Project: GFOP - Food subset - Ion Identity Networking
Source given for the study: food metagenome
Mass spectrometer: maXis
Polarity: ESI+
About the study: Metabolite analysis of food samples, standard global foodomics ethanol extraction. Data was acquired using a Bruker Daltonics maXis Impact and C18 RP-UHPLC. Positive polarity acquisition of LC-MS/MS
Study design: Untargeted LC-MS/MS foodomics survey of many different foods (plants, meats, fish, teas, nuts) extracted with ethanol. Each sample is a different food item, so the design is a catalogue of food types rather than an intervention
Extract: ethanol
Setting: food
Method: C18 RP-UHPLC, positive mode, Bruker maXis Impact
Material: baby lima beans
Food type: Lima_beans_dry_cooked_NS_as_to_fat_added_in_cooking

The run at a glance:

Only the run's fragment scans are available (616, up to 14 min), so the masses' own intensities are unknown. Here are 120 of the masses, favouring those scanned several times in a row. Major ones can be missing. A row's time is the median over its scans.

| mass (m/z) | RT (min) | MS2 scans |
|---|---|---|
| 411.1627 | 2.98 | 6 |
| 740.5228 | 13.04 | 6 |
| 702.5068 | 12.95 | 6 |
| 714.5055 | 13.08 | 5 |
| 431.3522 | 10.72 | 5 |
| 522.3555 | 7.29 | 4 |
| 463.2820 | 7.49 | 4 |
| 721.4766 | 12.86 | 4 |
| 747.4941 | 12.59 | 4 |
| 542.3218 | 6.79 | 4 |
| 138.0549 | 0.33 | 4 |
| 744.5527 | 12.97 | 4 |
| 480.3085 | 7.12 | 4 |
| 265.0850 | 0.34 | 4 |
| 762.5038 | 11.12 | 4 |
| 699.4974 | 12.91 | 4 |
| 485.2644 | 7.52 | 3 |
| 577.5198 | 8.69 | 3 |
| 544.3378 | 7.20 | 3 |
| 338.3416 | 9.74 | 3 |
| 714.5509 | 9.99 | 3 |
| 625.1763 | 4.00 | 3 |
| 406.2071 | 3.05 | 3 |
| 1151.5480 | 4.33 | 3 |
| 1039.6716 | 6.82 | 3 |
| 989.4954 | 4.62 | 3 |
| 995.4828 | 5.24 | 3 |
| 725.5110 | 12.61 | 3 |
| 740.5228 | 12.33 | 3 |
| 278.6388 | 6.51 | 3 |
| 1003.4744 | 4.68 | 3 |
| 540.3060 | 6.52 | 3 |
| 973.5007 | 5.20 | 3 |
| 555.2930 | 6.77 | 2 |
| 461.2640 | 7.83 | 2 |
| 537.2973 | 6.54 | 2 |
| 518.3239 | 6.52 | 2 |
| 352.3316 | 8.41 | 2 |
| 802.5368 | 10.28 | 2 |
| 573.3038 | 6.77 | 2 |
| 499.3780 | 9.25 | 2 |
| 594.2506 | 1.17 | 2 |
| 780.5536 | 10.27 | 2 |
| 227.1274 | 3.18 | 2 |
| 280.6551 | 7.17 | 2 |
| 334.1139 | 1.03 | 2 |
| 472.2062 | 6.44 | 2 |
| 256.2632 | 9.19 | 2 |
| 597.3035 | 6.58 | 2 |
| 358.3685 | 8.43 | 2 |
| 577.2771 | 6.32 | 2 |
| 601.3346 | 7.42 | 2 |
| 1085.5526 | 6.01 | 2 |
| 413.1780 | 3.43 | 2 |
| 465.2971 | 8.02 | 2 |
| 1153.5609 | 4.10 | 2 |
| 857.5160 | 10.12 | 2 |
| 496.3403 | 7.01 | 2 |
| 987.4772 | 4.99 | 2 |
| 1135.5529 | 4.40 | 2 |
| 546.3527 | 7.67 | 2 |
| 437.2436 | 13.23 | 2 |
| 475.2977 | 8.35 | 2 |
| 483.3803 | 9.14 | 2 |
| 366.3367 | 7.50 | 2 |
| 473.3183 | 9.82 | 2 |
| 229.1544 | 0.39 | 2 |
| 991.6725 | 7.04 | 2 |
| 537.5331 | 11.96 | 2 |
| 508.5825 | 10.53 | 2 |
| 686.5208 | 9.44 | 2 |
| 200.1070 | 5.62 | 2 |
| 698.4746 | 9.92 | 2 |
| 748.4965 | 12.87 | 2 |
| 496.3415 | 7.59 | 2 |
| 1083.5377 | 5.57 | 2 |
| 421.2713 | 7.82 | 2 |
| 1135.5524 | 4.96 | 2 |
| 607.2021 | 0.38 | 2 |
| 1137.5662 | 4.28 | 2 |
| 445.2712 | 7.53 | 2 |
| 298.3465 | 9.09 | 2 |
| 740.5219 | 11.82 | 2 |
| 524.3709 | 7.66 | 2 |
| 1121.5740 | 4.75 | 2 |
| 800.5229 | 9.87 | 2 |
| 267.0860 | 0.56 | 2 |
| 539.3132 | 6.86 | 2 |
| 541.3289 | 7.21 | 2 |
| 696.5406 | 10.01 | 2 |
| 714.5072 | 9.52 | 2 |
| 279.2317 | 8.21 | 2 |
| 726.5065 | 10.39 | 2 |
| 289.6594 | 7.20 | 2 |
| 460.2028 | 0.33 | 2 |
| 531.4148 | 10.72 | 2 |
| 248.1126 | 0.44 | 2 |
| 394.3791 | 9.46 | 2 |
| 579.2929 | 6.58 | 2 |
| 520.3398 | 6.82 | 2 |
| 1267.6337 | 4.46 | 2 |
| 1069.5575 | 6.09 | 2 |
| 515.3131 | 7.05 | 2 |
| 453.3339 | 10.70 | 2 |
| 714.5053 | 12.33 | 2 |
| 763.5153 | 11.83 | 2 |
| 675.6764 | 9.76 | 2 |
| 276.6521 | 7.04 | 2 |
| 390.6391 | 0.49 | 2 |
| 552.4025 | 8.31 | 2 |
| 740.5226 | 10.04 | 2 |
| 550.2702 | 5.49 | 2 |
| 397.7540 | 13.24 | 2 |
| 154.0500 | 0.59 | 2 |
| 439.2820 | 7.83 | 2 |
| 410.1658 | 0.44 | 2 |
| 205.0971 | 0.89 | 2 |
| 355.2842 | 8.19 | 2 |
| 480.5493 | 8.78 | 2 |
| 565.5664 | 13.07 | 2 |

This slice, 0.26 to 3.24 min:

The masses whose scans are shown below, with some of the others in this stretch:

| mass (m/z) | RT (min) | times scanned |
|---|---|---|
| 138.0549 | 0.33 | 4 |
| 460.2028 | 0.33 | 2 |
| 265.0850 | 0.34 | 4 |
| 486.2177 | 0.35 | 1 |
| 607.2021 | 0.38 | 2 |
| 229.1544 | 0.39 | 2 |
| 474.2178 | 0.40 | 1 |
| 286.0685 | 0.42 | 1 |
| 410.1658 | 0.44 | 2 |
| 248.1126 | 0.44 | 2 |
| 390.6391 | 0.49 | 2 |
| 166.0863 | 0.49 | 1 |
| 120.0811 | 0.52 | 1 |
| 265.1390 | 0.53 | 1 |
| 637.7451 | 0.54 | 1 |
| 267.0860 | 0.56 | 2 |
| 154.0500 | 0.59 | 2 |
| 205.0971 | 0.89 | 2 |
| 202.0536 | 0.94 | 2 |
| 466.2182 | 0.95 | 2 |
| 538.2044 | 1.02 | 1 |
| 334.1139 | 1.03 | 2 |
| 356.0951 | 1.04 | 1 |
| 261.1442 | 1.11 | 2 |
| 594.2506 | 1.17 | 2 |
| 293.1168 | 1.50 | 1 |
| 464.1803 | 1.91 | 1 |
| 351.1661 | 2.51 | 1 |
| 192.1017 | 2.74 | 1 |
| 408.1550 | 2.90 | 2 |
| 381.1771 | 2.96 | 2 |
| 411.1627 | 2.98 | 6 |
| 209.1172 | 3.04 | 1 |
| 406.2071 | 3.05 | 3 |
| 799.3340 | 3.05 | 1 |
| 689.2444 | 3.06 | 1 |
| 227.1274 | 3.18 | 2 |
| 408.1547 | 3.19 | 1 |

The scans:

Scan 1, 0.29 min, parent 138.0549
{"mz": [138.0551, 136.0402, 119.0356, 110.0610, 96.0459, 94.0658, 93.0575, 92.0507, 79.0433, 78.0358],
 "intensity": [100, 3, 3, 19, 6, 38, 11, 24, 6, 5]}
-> C7H7NO2, seen as [M+H]+. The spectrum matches Trigonelline, C[n+]1cccc(C(=O)[O-])c1 (MSI level 2).
Peak assignments: 93.0575: C6H7N+•; 94.0658: C6H8N+; 110.0610: C6H8NO+; 138.0551: C7H8NO2+ (precursor)

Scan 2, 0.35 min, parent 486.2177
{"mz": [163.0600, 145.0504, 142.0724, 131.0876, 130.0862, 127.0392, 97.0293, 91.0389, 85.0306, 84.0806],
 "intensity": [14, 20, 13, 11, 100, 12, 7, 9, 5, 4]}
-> By mass alone: 130.0862 C6H12NO2+, 127.0392 C6H7O3+, 91.0389 C3H7O3+. No formula scored well. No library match.

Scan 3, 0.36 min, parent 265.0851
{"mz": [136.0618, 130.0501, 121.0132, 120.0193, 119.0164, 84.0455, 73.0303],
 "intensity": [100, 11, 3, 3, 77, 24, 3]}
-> By mass alone: 136.0618 C5H6N5+, 130.0501 C5H8NO3+. Possible markers: 136.0618 (protonated adenine). No formula scored well. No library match.

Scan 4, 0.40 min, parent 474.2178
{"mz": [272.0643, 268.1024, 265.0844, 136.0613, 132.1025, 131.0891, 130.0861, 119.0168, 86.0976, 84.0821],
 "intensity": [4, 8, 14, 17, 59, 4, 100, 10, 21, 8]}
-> By mass alone: 132.1025 C6H14NO2+, 130.0861 C6H12NO2+. No formula scored well. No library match.

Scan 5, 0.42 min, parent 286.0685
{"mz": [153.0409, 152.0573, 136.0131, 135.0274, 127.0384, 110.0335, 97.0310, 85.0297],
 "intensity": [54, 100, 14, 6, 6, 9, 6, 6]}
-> Composition C10H17KNO6+; not identified further. Another ion of the same compound would help confirm this. Much of the strong signal is not assigned to this ion.

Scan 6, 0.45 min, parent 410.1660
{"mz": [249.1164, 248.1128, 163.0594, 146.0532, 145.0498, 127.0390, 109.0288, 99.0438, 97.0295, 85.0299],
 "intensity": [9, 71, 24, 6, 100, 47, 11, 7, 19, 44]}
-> Composition C16H28NO11+; not identified further. (p = 0.99).
Candidates for C16H27NO11 [M+H]+, with the chance of each: 27% Linustatin, CC(C)(C#N)OC1OC(COC2OC(CO)C(O)C(O)C2O)C(O)C(O)C1O; 73% other
Peak assignments: 97.0295: C5H5O2+; 99.0438: C5H7O2+; 109.0288: C6H5O2+; 127.0390: C6H7O3+; 145.0498: C6H9O4+; 163.0594: C6H11O5+; 248.1128: C10H18NO6+

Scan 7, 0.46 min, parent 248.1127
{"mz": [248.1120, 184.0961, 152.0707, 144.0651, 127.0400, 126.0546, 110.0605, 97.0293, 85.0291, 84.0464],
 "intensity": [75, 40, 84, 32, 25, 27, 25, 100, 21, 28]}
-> Composition C10H18NO6+; not identified further. (p = 0.99).
Candidates for C10H17NO6 [M+H]+, with the chance of each: 24% Linamarin, CC(C)(C#N)OC1OC(CO)C(O)C(O)C1O; 12% C=C(C)C(=O)NC(C=O)C(O)C(O)C(O)CO; 5% CC=CC(=O)NC1C(O)OC(CO)C(O)C1O (in silico); 59% other
Peak assignments: 85.0291: C4H5O2+; 97.0293: C5H5O2+; 110.0605: C6H8NO+; 126.0546: C6H8NO2+; 127.0400: C6H7O3+; 144.0651: C6H10NO3+; 152.0707: C8H10NO2+; 184.0961: C9H14NO3+; 248.1120: C10H18NO6+ (precursor)

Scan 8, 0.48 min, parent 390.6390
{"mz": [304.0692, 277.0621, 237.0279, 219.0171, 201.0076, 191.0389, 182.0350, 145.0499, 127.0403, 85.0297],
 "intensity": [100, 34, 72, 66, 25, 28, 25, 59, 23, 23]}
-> By mass alone: 145.0499 C6H9O4+. No formula scored well. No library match.

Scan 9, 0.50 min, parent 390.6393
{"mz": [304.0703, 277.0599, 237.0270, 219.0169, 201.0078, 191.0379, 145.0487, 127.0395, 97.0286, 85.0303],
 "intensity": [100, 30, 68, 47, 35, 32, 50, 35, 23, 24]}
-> By mass alone: 127.0395 C6H7O3+, 97.0286 C5H5O2+. No formula scored well. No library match.

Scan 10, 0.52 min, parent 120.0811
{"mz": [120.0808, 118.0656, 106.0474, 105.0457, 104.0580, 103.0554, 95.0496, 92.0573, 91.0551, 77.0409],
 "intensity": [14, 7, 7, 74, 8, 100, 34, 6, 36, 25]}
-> Composition C8H10N+; not identified further. This scan alone may not settle the call.

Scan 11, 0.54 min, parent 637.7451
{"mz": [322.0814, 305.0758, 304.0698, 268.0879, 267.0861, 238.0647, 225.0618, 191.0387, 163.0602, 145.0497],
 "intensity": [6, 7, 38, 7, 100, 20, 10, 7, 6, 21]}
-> By mass alone: 163.0602 C6H11O5+, 145.0497 C6H9O4+. No formula scored well. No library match.

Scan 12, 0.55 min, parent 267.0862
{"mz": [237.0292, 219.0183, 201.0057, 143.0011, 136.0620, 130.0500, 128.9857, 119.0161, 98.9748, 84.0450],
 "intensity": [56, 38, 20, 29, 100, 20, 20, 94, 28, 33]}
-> By mass alone: 136.0620 C5H6N5+, 130.0500 C5H8NO3+, 84.0450 C4H6NO+. Possible markers: 136.0620 (protonated adenine), 84.0450 (glutamate or glutamine fragment). No formula scored well. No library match.

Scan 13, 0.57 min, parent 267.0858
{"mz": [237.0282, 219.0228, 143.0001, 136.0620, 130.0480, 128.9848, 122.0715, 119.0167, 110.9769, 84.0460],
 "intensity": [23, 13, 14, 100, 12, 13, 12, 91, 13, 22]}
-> By mass alone: 136.0620 C5H6N5+, 122.0715 C6H8N3+. Possible markers: 136.0620 (protonated adenine). No formula scored well. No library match.

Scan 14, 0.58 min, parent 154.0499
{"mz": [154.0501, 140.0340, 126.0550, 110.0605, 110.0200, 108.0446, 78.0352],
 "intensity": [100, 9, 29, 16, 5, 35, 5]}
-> Likely formula C7H7NO3 ([M+H]+, ion C7H8NO3+). (p = 0.97).
Candidates for C7H7NO3 [M+H]+, with the chance of each: 18% 1-Methyl-6-oxo-1,6-dihydropyridine-3-carboxylic acid, Cn1cc(C(=O)O)ccc1=O; 82% other
Peak assignments: 108.0446: C6H6NO+; 110.0605: C6H8NO+; 126.0550: C6H8NO2+; 140.0340: C6H6NO3+; 154.0501: C7H8NO3+ (precursor)

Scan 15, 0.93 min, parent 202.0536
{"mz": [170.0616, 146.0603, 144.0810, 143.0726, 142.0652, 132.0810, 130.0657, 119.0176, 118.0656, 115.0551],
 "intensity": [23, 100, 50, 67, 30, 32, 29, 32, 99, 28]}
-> No formula scored well. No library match.

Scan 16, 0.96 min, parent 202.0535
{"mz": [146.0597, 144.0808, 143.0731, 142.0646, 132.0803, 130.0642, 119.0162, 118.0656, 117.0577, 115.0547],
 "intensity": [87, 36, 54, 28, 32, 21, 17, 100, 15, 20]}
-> No formula scored well. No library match.

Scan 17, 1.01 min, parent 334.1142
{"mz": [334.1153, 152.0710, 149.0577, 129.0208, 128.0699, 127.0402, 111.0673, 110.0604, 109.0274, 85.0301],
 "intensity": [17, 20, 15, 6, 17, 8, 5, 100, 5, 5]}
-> By mass alone: 152.0710 C8H10NO2+, 110.0604 C6H8NO+. No formula scored well. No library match.

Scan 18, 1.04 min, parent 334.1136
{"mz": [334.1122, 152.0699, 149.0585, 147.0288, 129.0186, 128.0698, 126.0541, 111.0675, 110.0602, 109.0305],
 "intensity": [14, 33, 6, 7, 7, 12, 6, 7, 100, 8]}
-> By mass alone: 129.0186 C5H5O4+, 110.0602 C6H8NO+. No formula scored well. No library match.

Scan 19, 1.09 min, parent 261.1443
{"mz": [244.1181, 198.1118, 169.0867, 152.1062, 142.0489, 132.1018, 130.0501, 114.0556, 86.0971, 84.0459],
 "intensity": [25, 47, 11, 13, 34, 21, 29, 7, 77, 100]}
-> Composition C11H21N2O5+; not identified further. (p = 1.00).
Peak assignments: 86.0971: C5H12N+; 114.0556: C5H8NO2+; 130.0501: C5H8NO3+; 132.1018: C6H14NO2+; 152.1062: C9H14NO+; 169.0867: C9H13O3+; 198.1118: C10H16NO3+; 244.1181: C11H18NO5+

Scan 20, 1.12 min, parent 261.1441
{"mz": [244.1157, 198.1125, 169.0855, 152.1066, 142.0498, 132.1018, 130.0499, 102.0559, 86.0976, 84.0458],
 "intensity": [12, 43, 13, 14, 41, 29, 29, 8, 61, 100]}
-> Composition C11H21N2O5+; not identified further.

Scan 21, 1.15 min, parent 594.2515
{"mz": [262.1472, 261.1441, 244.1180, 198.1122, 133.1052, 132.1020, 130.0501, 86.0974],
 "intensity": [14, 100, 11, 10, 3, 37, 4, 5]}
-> By mass alone: 132.1020 C6H14NO2+. Candidate ion formulas, none certain: C24H40N3O14+ 0.16. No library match.

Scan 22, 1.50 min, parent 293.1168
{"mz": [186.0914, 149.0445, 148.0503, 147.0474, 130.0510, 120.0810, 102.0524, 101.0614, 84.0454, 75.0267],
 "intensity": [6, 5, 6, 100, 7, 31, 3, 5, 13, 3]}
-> By mass alone: 149.0445 C5H9O5+, 120.0810 C8H10N+. Possible markers: 120.0810 (phenylalanine immonium). Candidate ion formulas, none certain: C11H21N2O5S+ 0.17. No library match.

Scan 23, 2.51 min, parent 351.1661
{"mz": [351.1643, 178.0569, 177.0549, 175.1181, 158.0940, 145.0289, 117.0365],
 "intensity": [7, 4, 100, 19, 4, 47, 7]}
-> Likely formula C16H22N4O5 ([M+H]+, ion C16H23N4O5+). (p = 0.99).
Candidates for C16H22N4O5 [M+H]+, with the chance of each: 20% COc1cc(C=CC(=O)NC(CCCNC(=N)N)C(=O)O)ccc1O (in silico); 6% COc1ccc(C=CC(=O)NC(CCCN=C(N)N)C(=O)O)cc1O; 74% other
Peak assignments: 145.0289: C9H5O2+; 177.0549: C10H9O3+; 351.1643: C16H23N4O5+ (precursor)

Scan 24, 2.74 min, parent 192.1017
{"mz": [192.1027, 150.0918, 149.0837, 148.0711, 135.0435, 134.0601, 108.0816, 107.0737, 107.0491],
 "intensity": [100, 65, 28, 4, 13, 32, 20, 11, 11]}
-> Composition C11H14NO2+; not identified further. (p = 1.00).
Peak assignments: 107.0491: C7H7O+; 107.0737: C7H9N+•; 108.0816: C7H10N+; 134.0601: C8H8NO+; 135.0435: C8H7O2+; 149.0837: C9H11NO+•; 150.0918: C9H12NO+; 192.1027: C11H14NO2+ (precursor)

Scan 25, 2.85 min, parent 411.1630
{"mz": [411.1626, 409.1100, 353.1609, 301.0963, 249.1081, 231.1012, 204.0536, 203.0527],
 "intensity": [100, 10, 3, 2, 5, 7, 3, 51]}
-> Likely formula C18H28O9 ([M+Na]+, ion C18H28NaO9+). This scan alone may not settle the call. (p = 0.91).
Candidates for C18H28O9 [M+Na]+, with the chance of each: 9% beta-Glucopyranosyl-11-hydroxyjasmonic acid, CC(C=CCC1C(=O)CCC1CC(=O)O)OC1OC(CO)C(O)C(O)C1O; 7% CC=CC(CC1C(=O)CCC1CC(=O)O)OC1OC(CO)C(O)C(O)C1O; 84% other
Peak assignments: 203.0527: C6H12NaO6+; 353.1609: C18H25O7+; 411.1626: C18H28NaO9+ (precursor)

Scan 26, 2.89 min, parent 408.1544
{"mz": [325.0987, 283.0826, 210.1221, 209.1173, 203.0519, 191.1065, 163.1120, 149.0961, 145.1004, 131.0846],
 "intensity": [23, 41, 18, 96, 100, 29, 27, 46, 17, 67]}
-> By mass alone: 163.1120 C11H15O+, 149.0961 C10H13O+. No formula scored well. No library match.

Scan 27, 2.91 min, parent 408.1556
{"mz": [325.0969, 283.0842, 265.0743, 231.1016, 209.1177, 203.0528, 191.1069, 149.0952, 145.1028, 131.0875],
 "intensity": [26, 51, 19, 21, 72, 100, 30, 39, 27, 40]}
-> No formula scored well. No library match.

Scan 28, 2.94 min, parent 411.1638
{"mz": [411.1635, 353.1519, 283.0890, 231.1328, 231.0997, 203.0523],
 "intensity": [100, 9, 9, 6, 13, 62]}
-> Likely formula C18H28O9 ([M+Na]+, ion C18H28NaO9+). This scan alone may not settle the call. (p = 0.75).
Candidates for C18H28O9 [M+Na]+, with the chance of each: 7% beta-Glucopyranosyl-11-hydroxyjasmonic acid, CC(C=CCC1C(=O)CCC1CC(=O)O)OC1OC(CO)C(O)C(O)C1O; 6% CC=CC(CC1C(=O)CCC1CC(=O)O)OC1OC(CO)C(O)C(O)C1O; 87% other
Peak assignments: 203.0523: C6H12NaO6+; 231.0997: C12H16NaO3+; 411.1635: C18H28NaO9+ (precursor)

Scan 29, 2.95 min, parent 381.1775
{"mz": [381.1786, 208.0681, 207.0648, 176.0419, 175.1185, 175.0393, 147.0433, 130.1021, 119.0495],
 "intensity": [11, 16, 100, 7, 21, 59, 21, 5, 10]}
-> Likely formula C17H24N4O6 ([M+H]+, ion C17H25N4O6+). (p = 1.00). Likely class: Carboxylic acids and derivatives.
Candidates for C17H24N4O6 [M+H]+, with the chance of each: 13% COc1cc(C=CC(=O)NC(CCCNC(=N)N)C(=O)O)cc(OC)c1O (in silico); 87% other
Peak assignments: 119.0495: C8H7O+; 175.0393: C10H7O3+; 175.1185: C6H15N4O2+; 207.0648: C11H11O4+; 381.1786: C17H25N4O6+ (precursor)

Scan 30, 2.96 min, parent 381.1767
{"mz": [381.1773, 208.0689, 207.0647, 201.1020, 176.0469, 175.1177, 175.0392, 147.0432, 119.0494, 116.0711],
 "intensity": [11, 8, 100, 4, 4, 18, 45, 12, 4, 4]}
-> Likely formula C17H24N4O6 ([M+H]+, ion C17H25N4O6+). (p = 1.00).
Candidates for C17H24N4O6 [M+H]+, with the chance of each: 13% COc1cc(C=CC(=O)NC(CCCNC(=N)N)C(=O)O)cc(OC)c1O (in silico); 87% other
Peak assignments: 116.0711: C5H10NO2+; 119.0494: C8H7O+; 147.0432: C7H5N3O+•; 175.0392: C10H7O3+; 201.1020: C12H13N2O+; 207.0647: C11H11O4+; 381.1773: C17H25N4O6+ (precursor)

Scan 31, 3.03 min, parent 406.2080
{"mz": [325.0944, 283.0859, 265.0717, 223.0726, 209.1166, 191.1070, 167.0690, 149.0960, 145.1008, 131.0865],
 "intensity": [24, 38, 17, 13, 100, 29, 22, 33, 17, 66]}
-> Appears at about the same time as scan 25, and the two masses fit one molecule, C18H28O9, as [M+Na]+ there and [M+NH4]+ here. The ion is then C18H32NO9+.
Peak assignments: 131.0865: C10H11+; 145.1008: C11H13+; 149.0960: C10H13O+; 191.1070: C12H15O2+; 209.1166: C12H17O3+

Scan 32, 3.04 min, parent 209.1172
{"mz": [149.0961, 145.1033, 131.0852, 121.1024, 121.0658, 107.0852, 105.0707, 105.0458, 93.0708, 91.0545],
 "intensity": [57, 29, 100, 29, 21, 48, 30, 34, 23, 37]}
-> Tentatively 12-hydroxyjasmonic acid, O=C(O)CC1CCC(=O)C1CC=CCCO or a related isomer (C12H18O4, [M+H-H2O]+). This scan alone may not settle the call. (p = 0.60).
Candidates for C12H18O4 [M+H-H2O]+, with the chance of each: 21% 12-hydroxyjasmonic acid, O=C(O)CC1CCC(=O)C1CC=CCCO; 5% 4'-hydroxyjasmonic acid, CC(O)C=CCC1C(=O)CCC1CC(=O)O; 74% other
Peak assignments: 91.0545: C7H7+; 93.0708: C7H9+; 105.0707: C8H9+; 107.0852: C8H11+; 121.0658: C8H9O+; 131.0852: C10H11+; 149.0961: C10H13O+

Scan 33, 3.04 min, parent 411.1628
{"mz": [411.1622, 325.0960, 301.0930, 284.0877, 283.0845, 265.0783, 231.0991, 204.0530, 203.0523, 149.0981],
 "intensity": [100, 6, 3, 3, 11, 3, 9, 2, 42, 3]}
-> Likely formula C18H28O9 ([M+Na]+, ion C18H28NaO9+). (p = 0.92).
Candidates for C18H28O9 [M+Na]+, with the chance of each: 10% beta-Glucopyranosyl-11-hydroxyjasmonic acid, CC(C=CCC1C(=O)CCC1CC(=O)O)OC1OC(CO)C(O)C(O)C1O; 8% CC=CC(CC1C(=O)CCC1CC(=O)O)OC1OC(CO)C(O)C(O)C1O; 82% other
Peak assignments: 203.0523: C6H12NaO6+; 231.0991: C12H16NaO3+; 301.0930: C13H17O8+; 411.1622: C18H28NaO9+ (precursor)

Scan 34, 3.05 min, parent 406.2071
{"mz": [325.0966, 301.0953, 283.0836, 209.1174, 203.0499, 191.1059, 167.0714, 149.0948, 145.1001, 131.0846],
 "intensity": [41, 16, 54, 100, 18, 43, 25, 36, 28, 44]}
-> Comes out with scan 25, and the two masses fit one molecule, C18H28O9, as [M+Na]+ there and [M+NH4]+ here. That would make the ion C18H32NO9+.

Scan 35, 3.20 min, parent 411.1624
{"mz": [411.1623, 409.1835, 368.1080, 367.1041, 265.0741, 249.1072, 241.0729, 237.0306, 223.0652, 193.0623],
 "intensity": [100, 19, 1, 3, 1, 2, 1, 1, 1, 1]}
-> Composition C18H28NaO9+; not identified further. This scan alone may not settle the call.

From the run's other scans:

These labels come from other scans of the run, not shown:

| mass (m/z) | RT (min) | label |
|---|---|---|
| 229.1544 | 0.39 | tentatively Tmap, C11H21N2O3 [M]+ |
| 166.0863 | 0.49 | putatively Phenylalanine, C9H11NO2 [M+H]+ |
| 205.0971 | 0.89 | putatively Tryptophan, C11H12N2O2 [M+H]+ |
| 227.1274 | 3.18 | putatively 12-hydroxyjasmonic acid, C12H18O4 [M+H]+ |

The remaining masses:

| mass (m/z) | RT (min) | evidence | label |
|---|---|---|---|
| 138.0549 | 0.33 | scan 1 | putatively Trigonelline, C7H7NO2 [M+H]+ |
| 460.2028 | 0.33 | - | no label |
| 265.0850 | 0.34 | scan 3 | no label |
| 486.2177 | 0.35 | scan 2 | no label |
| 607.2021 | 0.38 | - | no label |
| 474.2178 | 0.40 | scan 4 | no label |
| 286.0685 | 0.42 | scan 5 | probably C10H17KNO6+ (the spectrum may be mixed) |
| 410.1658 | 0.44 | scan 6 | C16H28NO11+ |
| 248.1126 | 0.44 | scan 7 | C10H18NO6+ |
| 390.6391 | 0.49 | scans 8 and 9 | no label |
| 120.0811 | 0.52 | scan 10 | probably C8H10N+ |
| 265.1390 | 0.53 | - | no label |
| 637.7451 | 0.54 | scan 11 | no label |
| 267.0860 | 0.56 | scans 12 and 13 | no label |
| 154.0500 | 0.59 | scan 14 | probably C7H7NO3 [M+H]+ |
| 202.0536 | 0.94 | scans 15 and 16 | no label |
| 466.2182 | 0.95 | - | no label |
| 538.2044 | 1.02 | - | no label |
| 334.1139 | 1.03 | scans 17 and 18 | no label |
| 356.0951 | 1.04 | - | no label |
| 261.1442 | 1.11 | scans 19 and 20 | C11H21N2O5+ |
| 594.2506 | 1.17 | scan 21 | no label |
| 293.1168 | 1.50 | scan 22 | no label |
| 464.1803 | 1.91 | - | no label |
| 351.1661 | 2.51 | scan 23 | probably C16H22N4O5 [M+H]+ |
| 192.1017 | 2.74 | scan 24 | C11H14NO2+ |
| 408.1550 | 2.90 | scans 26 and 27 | no label |
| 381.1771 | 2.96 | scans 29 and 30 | probably C17H24N4O6 [M+H]+ |
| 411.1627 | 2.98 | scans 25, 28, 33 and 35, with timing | probably [M+Na]+ of the molecule that gives 406.2071 (C18H28O9) |
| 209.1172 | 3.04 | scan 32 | tentatively 12-hydroxyjasmonic acid or an isomer, C12H18O4 [M+H-H2O]+ |
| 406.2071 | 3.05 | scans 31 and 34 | probably C18H28O9 [M+NH4]+ |
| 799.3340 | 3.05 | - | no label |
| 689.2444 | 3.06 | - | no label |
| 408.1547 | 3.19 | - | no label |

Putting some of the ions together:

- At 3.05 min, 2 masses probably come from one molecule, C18H28O9: 406.2071 [M+NH4]+ and 411.1627 [M+Na]+.